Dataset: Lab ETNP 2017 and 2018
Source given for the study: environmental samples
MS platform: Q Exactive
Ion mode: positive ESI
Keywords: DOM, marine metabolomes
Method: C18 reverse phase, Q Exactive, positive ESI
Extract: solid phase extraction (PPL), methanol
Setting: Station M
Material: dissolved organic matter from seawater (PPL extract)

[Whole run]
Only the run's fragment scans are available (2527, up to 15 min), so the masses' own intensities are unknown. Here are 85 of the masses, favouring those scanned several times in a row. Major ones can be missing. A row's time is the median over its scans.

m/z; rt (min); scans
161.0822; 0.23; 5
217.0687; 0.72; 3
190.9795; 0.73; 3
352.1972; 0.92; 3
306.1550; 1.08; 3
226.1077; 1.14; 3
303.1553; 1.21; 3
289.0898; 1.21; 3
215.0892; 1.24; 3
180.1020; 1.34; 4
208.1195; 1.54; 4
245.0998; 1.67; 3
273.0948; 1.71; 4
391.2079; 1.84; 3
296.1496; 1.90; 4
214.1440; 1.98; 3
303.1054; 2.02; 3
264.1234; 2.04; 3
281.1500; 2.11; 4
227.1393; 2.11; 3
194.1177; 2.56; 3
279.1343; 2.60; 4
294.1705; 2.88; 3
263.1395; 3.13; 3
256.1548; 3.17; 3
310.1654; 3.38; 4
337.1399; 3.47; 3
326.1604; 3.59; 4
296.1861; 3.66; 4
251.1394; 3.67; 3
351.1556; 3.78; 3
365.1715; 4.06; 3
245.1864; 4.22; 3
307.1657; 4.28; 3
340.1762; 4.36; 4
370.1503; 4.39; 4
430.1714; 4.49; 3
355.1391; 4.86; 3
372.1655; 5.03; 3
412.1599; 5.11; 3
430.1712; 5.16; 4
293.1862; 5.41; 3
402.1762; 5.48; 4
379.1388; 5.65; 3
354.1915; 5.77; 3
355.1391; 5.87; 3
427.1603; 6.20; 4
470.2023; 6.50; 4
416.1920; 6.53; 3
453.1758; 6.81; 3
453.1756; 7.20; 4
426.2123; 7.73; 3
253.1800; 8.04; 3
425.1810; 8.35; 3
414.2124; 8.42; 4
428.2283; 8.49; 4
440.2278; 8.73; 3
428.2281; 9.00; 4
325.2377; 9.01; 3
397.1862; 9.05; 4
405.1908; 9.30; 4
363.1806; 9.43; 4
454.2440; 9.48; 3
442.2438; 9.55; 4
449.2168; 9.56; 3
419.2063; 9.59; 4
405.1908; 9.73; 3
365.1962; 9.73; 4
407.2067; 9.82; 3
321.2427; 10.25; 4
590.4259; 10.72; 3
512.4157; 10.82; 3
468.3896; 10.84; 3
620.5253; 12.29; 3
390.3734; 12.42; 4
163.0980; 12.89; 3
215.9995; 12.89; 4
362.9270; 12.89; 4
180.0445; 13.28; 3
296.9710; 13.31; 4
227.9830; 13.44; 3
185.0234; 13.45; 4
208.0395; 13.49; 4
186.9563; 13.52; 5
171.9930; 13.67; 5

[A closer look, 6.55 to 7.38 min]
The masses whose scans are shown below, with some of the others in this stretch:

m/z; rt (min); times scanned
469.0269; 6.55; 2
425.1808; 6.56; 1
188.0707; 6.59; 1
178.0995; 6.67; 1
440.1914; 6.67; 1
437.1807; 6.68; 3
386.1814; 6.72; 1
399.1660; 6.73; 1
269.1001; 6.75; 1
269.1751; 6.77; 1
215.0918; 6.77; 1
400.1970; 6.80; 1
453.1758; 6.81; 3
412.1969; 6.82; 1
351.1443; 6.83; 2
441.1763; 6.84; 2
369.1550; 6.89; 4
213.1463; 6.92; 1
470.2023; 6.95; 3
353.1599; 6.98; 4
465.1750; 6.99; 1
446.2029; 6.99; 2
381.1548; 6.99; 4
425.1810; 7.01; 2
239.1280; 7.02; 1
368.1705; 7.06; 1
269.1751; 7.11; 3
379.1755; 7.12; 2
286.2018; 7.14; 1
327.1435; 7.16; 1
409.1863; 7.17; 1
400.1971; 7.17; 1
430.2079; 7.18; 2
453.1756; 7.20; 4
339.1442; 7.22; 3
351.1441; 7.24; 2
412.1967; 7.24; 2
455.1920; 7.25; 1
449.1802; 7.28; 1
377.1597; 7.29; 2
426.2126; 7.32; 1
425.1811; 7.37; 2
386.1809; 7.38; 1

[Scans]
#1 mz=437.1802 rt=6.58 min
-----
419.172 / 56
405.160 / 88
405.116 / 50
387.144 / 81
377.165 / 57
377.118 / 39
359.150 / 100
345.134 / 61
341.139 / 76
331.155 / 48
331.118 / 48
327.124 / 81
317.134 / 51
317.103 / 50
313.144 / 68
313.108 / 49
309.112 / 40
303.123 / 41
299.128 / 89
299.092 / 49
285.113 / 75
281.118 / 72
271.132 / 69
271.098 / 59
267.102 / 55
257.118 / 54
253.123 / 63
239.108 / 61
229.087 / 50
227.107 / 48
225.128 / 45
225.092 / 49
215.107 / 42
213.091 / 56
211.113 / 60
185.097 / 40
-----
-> Composition C22H29O9+; not identified further.
Fragment ions: 387.144 C21H23O7+; 359.150 C20H23O6+ (C2H6O3 lost); 345.134 C19H21O6+ (C3H8O3 lost); 341.139 C20H21O5+; 331.155 C19H23O5+; 331.118 C18H19O6+; 327.124 C19H19O5+; 317.103 C17H17O6+; 313.144 C19H21O4+; 309.112 C19H17O4+; 303.123 C17H19O5+; 299.128 C18H19O4+; 285.113 C17H17O4+; 257.118 C16H17O3+; 253.123 C17H17O2+; 239.108 C16H15O2+; 229.087 C14H13O3+; 227.107 C15H15O2+; 225.128 C16H17O+; 215.107 C14H15O2+; 213.091 C14H13O2+; 211.113 C15H15O+; 185.097 C13H13O+

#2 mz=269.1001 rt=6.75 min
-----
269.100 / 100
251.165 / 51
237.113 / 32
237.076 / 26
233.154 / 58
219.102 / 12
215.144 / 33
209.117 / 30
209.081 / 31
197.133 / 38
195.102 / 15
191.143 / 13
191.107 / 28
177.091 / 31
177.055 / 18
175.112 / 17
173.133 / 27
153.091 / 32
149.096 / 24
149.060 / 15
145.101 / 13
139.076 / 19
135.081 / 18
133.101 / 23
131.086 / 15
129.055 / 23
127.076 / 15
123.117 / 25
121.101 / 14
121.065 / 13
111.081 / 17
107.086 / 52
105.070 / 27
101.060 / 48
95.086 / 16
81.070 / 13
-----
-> Low-mass fragments fit 153.091 C9H13O2+, 145.101 C11H13+, 139.076 C8H11O2+, 131.086 C10H11+, 129.055 C6H9O3+, 127.076 C7H11O2+, 111.081 C7H11O+, 107.086 C8H11+, 105.070 C8H9+, 101.060 C5H9O2+, 95.086 C7H11+, 81.070 C6H9+. No formula scored well. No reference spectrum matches.

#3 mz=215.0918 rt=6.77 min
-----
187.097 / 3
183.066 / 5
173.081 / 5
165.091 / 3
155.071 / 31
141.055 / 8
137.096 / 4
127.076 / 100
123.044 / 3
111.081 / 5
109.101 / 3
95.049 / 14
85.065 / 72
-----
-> Composition C10H15O5+; not identified further.
Fragment ions: 183.066 C9H11O4+ (CH4O lost); 173.081 C8H13O4+ (C2H2O lost); 155.071 C8H11O3+ (C2H4O2 lost); 141.055 C7H9O3+ (C3H6O2 lost); 137.096 C9H13O+ (CH2O4 lost); 127.076 C7H11O2+ (C3H4O3 lost); 111.081 C7H11O+; 95.049 C6H7O+; 85.065 C5H9O+

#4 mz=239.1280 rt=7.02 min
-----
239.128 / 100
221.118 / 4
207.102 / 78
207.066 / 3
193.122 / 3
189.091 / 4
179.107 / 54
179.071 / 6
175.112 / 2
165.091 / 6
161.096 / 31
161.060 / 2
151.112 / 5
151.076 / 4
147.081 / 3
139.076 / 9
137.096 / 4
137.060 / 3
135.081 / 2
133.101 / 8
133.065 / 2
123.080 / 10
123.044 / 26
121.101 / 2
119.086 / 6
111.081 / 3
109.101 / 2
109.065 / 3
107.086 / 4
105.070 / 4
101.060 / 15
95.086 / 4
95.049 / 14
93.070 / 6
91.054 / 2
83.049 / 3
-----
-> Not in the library, but it fragments like Methyl jasmonate (CCC=CCC1C(=O)CCC1CC(=O)OC) offset by +13.9793 = +O -H2. (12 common, 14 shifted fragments) So [M+H]+ of C13H18O4. The scaffold is a hypothesis.
Fragment ions: 239.128 C13H19O4+ precursor; 221.118 C13H17O3+ (H2O lost); 207.102 C12H15O3+ (CH4O lost); 193.122 C12H17O2+ (CH2O2 lost); 189.091 C12H13O2+; 179.107 C11H15O2+ (C2H4O2 lost); 179.071 C10H11O3+ (C3H8O lost); 175.112 C12H15O+ (CH2O2 + H2O lost); 165.091 C10H13O2+ (C3H6O2 lost); 161.096 C11H13O+ (C2H6O3 lost); 151.112 C10H15O+ (C3H4O3 lost); 151.076 C9H11O2+ (C4H8O2 lost); 147.081 C10H11O+ (C3H8O3 lost); 137.096 C9H13O+; 137.060 C8H9O2+; 135.081 C9H11O+; 133.101 C10H13+; 133.065 C9H9O+; 123.080 C8H11O+; 123.044 C7H7O2+; 121.101 C9H13+; 119.086 C9H11+; 111.081 C7H11O+; 109.101 C8H13+; 109.065 C7H9O+; 107.086 C8H11+; 105.070 C8H9+; 95.086 C7H11+; 95.049 C6H7O+; 93.070 C7H9+; 91.054 C7H7+; 83.049 C5H7O+

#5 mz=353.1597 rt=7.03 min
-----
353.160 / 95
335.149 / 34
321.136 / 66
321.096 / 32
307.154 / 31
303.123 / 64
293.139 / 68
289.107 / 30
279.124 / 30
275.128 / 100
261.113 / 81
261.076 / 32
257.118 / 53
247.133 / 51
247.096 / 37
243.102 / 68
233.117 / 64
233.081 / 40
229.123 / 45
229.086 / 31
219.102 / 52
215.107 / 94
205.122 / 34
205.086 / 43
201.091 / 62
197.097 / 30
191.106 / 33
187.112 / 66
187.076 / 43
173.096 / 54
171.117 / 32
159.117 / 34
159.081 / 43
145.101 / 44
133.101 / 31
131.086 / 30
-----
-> Likely formula C18H24O7 ([M+H]+, ion C18H25O7+).
Fragment ions: 353.160 C18H25O7+ precursor; 335.149 C18H23O6+ (H2O lost); 307.154 C17H23O5+ (CH2O2 lost); 303.123 C17H19O5+; 293.139 C16H21O5+ (C2H4O2 lost); 289.107 C16H17O5+; 279.124 C15H19O5+ (C3H6O2 lost); 275.128 C16H19O4+ (C2H6O3 lost); 261.113 C15H17O4+ (C3H8O3 lost); 257.118 C16H17O3+; 247.133 C15H19O3+; 247.096 C14H15O4+; 243.102 C15H15O3+; 233.117 C14H17O3+; 233.081 C13H13O4+; 229.123 C15H17O2+; 219.102 C13H15O3+; 215.107 C14H15O2+; 205.122 C13H17O2+; 205.086 C12H13O3+; 201.091 C13H13O2+; 191.106 C12H15O2+; 187.112 C13H15O+; 187.076 C12H11O2+; 173.096 C12H13O+; 171.117 C13H15+; 159.117 C12H15+; 159.081 C11H11O+; 145.101 C11H13+; 133.101 C10H13+; 131.086 C10H11+

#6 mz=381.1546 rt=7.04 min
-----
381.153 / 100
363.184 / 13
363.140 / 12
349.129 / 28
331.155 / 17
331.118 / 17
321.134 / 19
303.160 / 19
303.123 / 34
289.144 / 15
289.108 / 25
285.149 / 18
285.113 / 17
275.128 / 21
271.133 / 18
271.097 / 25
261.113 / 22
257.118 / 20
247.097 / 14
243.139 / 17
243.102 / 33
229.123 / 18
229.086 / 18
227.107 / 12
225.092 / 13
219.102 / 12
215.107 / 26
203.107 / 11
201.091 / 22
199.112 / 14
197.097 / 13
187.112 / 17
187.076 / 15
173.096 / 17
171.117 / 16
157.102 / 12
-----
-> Composition C19H25O8+; not identified further.
Fragment ions: 381.153 C19H25O8+ precursor; 349.129 C18H21O7+ (CH4O lost); 331.118 C18H19O6+; 321.134 C17H21O6+ (C2H4O2 lost); 303.160 C18H23O4+ (CH2O4 lost); 303.123 C17H19O5+ (C2H6O3 lost); 289.144 C17H21O4+ (C2H4O4 lost); 289.108 C16H17O5+ (C3H8O3 lost); 285.149 C18H21O3+ (CH4O5 lost); 285.113 C17H17O4+; 275.128 C16H19O4+; 271.133 C17H19O3+; 271.097 C16H15O4+; 261.113 C15H17O4+; 257.118 C16H17O3+; 247.097 C14H15O4+; 243.139 C16H19O2+; 243.102 C15H15O3+; 229.123 C15H17O2+; 229.086 C14H13O3+; 227.107 C15H15O2+; 219.102 C13H15O3+; 215.107 C14H15O2+; 203.107 C13H15O2+; 201.091 C13H13O2+; 199.112 C14H15O+; 197.097 C14H13O+; 187.112 C13H15O+; 187.076 C12H11O2+; 173.096 C12H13O+; 171.117 C13H15+; 157.102 C12H13+

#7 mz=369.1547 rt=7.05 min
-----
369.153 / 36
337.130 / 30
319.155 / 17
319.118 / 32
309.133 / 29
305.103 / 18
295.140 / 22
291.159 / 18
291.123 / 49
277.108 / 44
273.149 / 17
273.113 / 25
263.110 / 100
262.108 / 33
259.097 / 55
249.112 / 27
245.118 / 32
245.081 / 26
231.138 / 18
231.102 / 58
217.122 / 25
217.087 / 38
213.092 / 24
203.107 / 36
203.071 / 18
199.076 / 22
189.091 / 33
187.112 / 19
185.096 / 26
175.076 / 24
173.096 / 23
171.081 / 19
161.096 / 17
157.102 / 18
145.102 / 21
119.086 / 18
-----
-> Likely formula C18H24O8 ([M+H]+, ion C18H25O8+).
Fragment ions: 369.153 C18H25O8+ precursor; 337.130 C17H21O7+ (CH4O lost); 319.118 C17H19O6+; 309.133 C16H21O6+ (C2H4O2 lost); 305.103 C16H17O6+; 291.159 C17H23O4+ (CH2O4 lost); 291.123 C16H19O5+ (C2H6O3 lost); 277.108 C15H17O5+ (C3H8O3 lost); 273.149 C17H21O3+ (CH4O5 lost); 273.113 C16H17O4+; 259.097 C15H15O4+; 249.112 C14H17O4+; 245.118 C15H17O3+; 231.138 C15H19O2+; 231.102 C14H15O3+; 217.122 C14H17O2+; 217.087 C13H13O3+; 203.107 C13H15O2+; 203.071 C12H11O3+; 199.076 C13H11O2+; 189.091 C12H13O2+; 187.112 C13H15O+; 185.096 C13H13O+; 175.076 C11H11O2+; 173.096 C12H13O+; 171.081 C12H11O+; 161.096 C11H13O+; 157.102 C12H13+; 145.102 C11H13+; 119.086 C9H11+

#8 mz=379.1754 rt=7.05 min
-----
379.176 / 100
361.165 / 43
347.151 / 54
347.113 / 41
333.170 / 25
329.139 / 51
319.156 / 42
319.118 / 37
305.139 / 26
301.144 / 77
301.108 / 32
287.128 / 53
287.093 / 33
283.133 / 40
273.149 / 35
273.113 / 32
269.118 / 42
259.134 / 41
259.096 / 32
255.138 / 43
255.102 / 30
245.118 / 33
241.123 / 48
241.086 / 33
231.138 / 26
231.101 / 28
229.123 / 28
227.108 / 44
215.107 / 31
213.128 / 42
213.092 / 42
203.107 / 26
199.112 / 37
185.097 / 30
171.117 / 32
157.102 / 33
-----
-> Likely formula C20H26O7 ([M+H]+, ion C20H27O7+).
Fragment ions: 379.176 C20H27O7+ precursor; 361.165 C20H25O6+ (H2O lost); 333.170 C19H25O5+ (CH2O2 lost); 329.139 C19H21O5+; 319.118 C17H19O6+ (C3H8O lost); 305.139 C17H21O5+ (C3H6O2 lost); 301.144 C18H21O4+ (C2H6O3 lost); 301.108 C17H17O5+; 287.128 C17H19O4+ (C3H8O3 lost); 283.133 C18H19O3+; 273.149 C17H21O3+; 273.113 C16H17O4+; 269.118 C17H17O3+; 259.134 C16H19O3+; 259.096 C15H15O4+; 255.138 C17H19O2+; 245.118 C15H17O3+; 241.123 C16H17O2+; 231.138 C15H19O2+; 231.101 C14H15O3+; 229.123 C15H17O2+; 227.108 C15H15O2+; 215.107 C14H15O2+; 213.128 C15H17O+; 213.092 C14H13O2+; 203.107 C13H15O2+; 199.112 C14H15O+; 185.097 C13H13O+; 171.117 C13H15+; 157.102 C12H13+

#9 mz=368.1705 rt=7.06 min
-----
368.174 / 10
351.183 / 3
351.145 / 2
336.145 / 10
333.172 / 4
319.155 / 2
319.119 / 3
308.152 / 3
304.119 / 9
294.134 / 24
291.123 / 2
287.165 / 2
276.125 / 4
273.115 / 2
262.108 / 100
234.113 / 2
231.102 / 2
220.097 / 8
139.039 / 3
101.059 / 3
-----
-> Composition C18H26NO7+; not identified further.
Fragment ions: 368.174 C18H26NO7+ precursor; 336.145 C17H22NO6+ (CH4O lost); 304.119 C16H18NO5+; 294.134 C15H20NO5+ (C3H6O2 lost); 262.108 C14H16NO4+; 220.097 C12H14NO3+

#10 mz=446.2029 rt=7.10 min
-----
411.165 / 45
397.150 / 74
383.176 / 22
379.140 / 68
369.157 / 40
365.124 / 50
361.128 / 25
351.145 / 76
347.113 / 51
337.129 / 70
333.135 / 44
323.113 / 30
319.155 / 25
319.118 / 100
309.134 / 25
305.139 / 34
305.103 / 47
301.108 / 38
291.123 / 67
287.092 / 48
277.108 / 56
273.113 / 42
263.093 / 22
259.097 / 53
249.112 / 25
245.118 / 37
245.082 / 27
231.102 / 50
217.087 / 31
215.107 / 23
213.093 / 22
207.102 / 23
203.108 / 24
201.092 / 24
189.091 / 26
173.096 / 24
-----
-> Likely formula C20H28O10 ([M+NH4]+, ion C20H32NO10+).
Fragment ions: 411.165 C20H27O9+ (H2O + NH3 lost); 397.150 C19H25O9+; 379.140 C19H23O8+; 365.124 C18H21O8+; 361.128 C19H21O7+; 351.145 C18H23O7+; 347.113 C18H19O7+; 337.129 C17H21O7+; 319.155 C18H23O5+; 319.118 C17H19O6+; 309.134 C16H21O6+; 305.139 C17H21O5+; 301.108 C17H17O5+; 249.112 C14H17O4+; 245.118 C15H17O3+; 245.082 C14H13O4+; 231.102 C14H15O3+; 215.107 C14H15O2+; 207.102 C12H15O3+; 203.108 C13H15O2+; 201.092 C13H13O2+; 189.091 C12H13O2+; 173.096 C12H13O+

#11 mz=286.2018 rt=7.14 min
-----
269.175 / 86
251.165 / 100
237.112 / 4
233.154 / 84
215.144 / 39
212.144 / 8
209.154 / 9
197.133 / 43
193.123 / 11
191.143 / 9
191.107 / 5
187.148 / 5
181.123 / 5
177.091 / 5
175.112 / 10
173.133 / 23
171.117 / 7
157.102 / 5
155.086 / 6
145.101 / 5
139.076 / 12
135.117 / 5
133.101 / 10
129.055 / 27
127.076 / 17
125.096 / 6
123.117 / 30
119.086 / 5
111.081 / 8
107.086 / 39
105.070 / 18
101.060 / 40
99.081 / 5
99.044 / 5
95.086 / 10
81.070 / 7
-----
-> Likely formula C15H24O4 ([M+NH4]+, ion C15H28NO4+).
Fragment ions: 269.175 C15H25O4+ (NH3 lost); 251.165 C15H23O3+ (H2O + NH3 lost); 233.154 C15H21O2+ (2 H2O + NH3 lost); 215.144 C15H19O+; 209.154 C13H21O2+ (C2H7NO2 lost); 197.133 C15H17+; 193.123 C12H17O2+; 191.143 C13H19O+; 191.107 C12H15O2+; 187.148 C14H19+; 181.123 C11H17O2+; 175.112 C12H15O+; 173.133 C13H17+; 171.117 C13H15+; 157.102 C12H13+; 155.086 C12H11+; 145.101 C11H13+; 139.076 C8H11O2+; 135.117 C10H15+; 133.101 C10H13+; 129.055 C6H9O3+; 127.076 C7H11O2+; 125.096 C8H13O+; 123.117 C9H15+; 119.086 C9H11+; 111.081 C7H11O+; 107.086 C8H11+; 105.070 C8H9+; 101.060 C5H9O2+; 99.081 C6H11O+; 99.044 C5H7O2+; 95.086 C7H11+; 81.070 C6H9+

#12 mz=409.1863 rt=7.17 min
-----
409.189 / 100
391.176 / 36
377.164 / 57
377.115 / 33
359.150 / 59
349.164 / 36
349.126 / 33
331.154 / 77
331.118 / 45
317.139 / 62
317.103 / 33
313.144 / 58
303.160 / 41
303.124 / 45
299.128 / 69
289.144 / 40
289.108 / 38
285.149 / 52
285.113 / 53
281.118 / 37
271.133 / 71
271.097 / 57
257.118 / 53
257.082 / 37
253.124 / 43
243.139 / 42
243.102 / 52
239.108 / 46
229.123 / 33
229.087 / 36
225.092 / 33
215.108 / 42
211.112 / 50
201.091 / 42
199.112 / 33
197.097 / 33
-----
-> Likely formula C21H28O8 ([M+H]+, ion C21H29O8+).
Fragment ions: 409.189 C21H29O8+ precursor; 391.176 C21H27O7+ (H2O lost); 359.150 C20H23O6+; 349.164 C19H25O6+ (C2H4O2 lost); 331.154 C19H23O5+ (C2H6O3 lost); 331.118 C18H19O6+; 317.139 C18H21O5+ (C3H8O3 lost); 313.144 C19H21O4+; 303.160 C18H23O4+; 303.124 C17H19O5+; 299.128 C18H19O4+; 289.144 C17H21O4+; 289.108 C16H17O5+; 285.149 C18H21O3+; 281.118 C18H17O3+; 271.133 C17H19O3+; 257.118 C16H17O3+; 243.139 C16H19O2+; 243.102 C15H15O3+; 229.123 C15H17O2+; 229.087 C14H13O3+; 215.108 C14H15O2+; 211.112 C15H15O+; 201.091 C13H13O2+; 199.112 C14H15O+; 197.097 C14H13O+

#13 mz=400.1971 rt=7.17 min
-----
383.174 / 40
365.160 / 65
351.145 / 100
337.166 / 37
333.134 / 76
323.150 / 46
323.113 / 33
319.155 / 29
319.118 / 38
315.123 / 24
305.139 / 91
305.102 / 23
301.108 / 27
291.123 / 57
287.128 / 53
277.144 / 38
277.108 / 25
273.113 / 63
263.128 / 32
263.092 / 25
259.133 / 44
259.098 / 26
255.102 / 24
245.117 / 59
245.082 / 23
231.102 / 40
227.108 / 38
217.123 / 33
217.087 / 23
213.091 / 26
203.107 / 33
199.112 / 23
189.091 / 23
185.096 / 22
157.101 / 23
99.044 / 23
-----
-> Likely formula C19H26O8 ([M+NH4]+, ion C19H30NO8+).
Fragment ions: 365.160 C19H25O7+ (H2O + NH3 lost); 351.145 C18H23O7+; 337.166 C18H25O6+ (CH5NO2 lost); 333.134 C18H21O6+; 323.150 C17H23O6+ (C2H7NO2 lost); 323.113 C16H19O7+; 319.155 C18H23O5+; 319.118 C17H19O6+; 315.123 C18H19O5+; 305.139 C17H21O5+; 305.102 C16H17O6+; 301.108 C17H17O5+; 291.123 C16H19O5+; 287.128 C17H19O4+; 277.144 C16H21O4+; 273.113 C16H17O4+; 263.128 C15H19O4+; 259.133 C16H19O3+; 255.102 C16H15O3+; 217.123 C14H17O2+; 213.091 C14H13O2+; 203.107 C13H15O2+; 199.112 C14H15O+; 189.091 C12H13O2+; 185.096 C13H13O+; 157.101 C12H13+; 99.044 C5H7O2+

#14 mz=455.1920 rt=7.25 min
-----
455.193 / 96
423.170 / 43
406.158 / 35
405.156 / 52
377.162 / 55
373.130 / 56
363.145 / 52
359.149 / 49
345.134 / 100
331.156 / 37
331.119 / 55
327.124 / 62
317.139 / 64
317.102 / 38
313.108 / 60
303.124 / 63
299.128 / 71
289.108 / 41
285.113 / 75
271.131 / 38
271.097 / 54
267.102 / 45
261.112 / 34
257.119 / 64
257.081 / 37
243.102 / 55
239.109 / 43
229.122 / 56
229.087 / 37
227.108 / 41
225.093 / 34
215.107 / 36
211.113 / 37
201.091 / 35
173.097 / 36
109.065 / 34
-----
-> Composition C22H31O10+; not identified further.

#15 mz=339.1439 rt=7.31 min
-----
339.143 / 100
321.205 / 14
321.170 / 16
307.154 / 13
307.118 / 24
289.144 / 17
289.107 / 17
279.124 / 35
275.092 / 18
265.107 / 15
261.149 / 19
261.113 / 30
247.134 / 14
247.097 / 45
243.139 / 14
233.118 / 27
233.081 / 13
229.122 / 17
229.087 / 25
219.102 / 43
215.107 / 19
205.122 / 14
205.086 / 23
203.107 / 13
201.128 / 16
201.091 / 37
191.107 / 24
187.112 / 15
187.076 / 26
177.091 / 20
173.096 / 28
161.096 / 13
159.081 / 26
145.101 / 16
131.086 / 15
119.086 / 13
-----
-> Composition C17H23O7+; not identified further.
Fragment ions: 339.143 C17H23O7+ precursor; 307.118 C16H19O6+ (CH4O lost); 289.107 C16H17O5+; 279.124 C15H19O5+ (C2H4O2 lost); 275.092 C15H15O5+; 265.107 C14H17O5+ (C3H6O2 lost); 261.149 C16H21O3+ (CH2O4 lost); 261.113 C15H17O4+ (C2H6O3 lost); 247.134 C15H19O3+ (C2H4O4 lost); 247.097 C14H15O4+ (C3H8O3 lost); 243.139 C16H19O2+ (CH4O5 lost); 233.118 C14H17O3+; 233.081 C13H13O4+; 229.122 C15H17O2+; 229.087 C14H13O3+; 219.102 C13H15O3+; 215.107 C14H15O2+; 205.122 C13H17O2+; 205.086 C12H13O3+; 203.107 C13H15O2+; 201.128 C14H17O+; 201.091 C13H13O2+; 191.107 C12H15O2+; 187.112 C13H15O+; 187.076 C12H11O2+; 177.091 C11H13O2+; 173.096 C12H13O+; 161.096 C11H13O+; 159.081 C11H11O+; 145.101 C11H13+; 131.086 C10H11+; 119.086 C9H11+

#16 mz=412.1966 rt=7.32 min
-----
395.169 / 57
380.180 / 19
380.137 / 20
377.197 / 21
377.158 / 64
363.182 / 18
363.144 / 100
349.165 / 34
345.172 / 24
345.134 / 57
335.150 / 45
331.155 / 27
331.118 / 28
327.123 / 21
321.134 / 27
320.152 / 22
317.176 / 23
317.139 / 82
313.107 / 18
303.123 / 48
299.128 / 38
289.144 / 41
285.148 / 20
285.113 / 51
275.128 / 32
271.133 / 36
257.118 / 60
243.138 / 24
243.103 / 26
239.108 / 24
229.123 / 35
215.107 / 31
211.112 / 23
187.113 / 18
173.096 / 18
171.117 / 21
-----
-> Likely formula C20H26O8 ([M+NH4]+, ion C20H30NO8+).
Fragment ions: 363.144 C19H23O7+; 349.165 C19H25O6+ (CH5NO2 lost); 345.134 C19H21O6+; 335.150 C18H23O6+ (C2H7NO2 lost); 331.155 C19H23O5+; 331.118 C18H19O6+; 327.123 C19H19O5+; 321.134 C17H21O6+ (C3H9NO2 lost); 317.176 C19H25O4+ (CH5NO4 lost); 317.139 C18H21O5+; 313.107 C18H17O5+; 303.123 C17H19O5+; 299.128 C18H19O4+; 289.144 C17H21O4+; 285.148 C18H21O3+; 285.113 C17H17O4+; 275.128 C16H19O4+; 271.133 C17H19O3+; 243.138 C16H19O2+; 229.123 C15H17O2+; 215.107 C14H15O2+; 211.112 C15H15O+; 187.113 C13H15O+; 173.096 C12H13O+; 171.117 C13H15+

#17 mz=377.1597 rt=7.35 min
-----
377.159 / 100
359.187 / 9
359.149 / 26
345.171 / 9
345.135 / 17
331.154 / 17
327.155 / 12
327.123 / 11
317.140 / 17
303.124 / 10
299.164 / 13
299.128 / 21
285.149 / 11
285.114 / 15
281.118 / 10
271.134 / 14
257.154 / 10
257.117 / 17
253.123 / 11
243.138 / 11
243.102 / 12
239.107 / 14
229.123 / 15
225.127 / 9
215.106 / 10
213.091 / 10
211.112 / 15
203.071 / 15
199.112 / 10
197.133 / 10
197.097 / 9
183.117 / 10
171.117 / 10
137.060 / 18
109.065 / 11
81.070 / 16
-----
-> Appears at about the same time as scan 16, and the two masses fit one molecule, C20H26O8, as [M+NH4]+ there and [M+H-H2O]+ here. That would make the ion C20H25O7+.
Fragment ions: 377.159 C20H25O7+ precursor; 359.149 C20H23O6+ (H2O lost); 345.135 C19H21O6+ (CH4O lost); 331.154 C19H23O5+ (CH2O2 lost); 327.123 C19H19O5+; 317.140 C18H21O5+ (C2H4O2 lost); 303.124 C17H19O5+ (C3H6O2 lost); 299.164 C19H23O3+ (CH2O4 lost); 299.128 C18H19O4+ (C2H6O3 lost); 285.149 C18H21O3+ (C2H4O4 lost); 281.118 C18H17O3+; 271.134 C17H19O3+; 257.154 C17H21O2+; 257.117 C16H17O3+; 253.123 C17H17O2+; 243.138 C16H19O2+; 243.102 C15H15O3+; 239.107 C16H15O2+; 229.123 C15H17O2+; 225.127 C16H17O+; 215.106 C14H15O2+; 213.091 C14H13O2+; 211.112 C15H15O+; 203.071 C12H11O3+; 199.112 C14H15O+; 197.133 C15H17+; 197.097 C14H13O+; 183.117 C14H15+; 171.117 C13H15+; 137.060 C8H9O2+; 109.065 C7H9O+; 81.070 C6H9+

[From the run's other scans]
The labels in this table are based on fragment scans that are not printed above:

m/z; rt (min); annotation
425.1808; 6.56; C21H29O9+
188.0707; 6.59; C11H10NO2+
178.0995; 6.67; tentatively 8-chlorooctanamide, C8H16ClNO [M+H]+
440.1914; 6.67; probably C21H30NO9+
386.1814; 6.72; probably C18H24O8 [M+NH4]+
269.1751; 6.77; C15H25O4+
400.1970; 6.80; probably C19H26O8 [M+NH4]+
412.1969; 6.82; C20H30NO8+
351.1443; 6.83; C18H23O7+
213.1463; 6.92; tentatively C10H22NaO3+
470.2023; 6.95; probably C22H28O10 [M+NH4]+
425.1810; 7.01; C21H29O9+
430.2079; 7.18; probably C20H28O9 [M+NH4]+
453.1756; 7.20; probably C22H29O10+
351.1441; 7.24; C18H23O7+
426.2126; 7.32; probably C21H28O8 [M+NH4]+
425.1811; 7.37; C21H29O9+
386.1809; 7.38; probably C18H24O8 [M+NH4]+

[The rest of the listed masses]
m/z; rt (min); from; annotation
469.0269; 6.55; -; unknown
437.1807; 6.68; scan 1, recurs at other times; C22H29O9+ (perhaps background, or a peak's tail)
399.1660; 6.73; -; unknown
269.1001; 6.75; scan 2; unknown
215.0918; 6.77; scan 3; C10H15O5+
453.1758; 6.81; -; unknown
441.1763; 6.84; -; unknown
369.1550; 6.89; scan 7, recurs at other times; probably C18H24O8 [M+H]+ (perhaps background, or a peak's tail)
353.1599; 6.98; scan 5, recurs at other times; probably C18H24O7 [M+H]+ (perhaps background, or a peak's tail)
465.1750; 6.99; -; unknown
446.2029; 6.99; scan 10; probably C20H28O10 [M+NH4]+
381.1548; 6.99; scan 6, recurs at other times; C19H25O8+ (perhaps background, or a peak's tail)
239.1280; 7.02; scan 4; probably C13H18O4 [M+H]+
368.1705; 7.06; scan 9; C18H26NO7+
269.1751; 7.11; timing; probably [M+H]+ of the molecule that gives 286.2018 (C15H24O4)
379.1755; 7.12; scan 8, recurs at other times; probably C20H26O7 [M+H]+ (perhaps background, or a peak's tail)
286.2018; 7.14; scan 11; probably C15H24O4 [M+NH4]+
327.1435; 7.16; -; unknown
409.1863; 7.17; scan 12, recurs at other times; probably C21H28O8 [M+H]+ (perhaps background, or a peak's tail)
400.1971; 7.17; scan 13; probably C19H26O8 [M+NH4]+
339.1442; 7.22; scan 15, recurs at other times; C17H23O7+ (perhaps background, or a peak's tail)
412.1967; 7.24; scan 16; probably C20H26O8 [M+NH4]+
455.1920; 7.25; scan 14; probably C22H31O10+
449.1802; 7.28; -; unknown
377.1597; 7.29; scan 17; C20H25O7+

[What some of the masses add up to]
- At 7.14 min, 2 masses probably come from one molecule, C15H24O4: 286.2018 [M+NH4]+ and 269.1751 [M+H]+.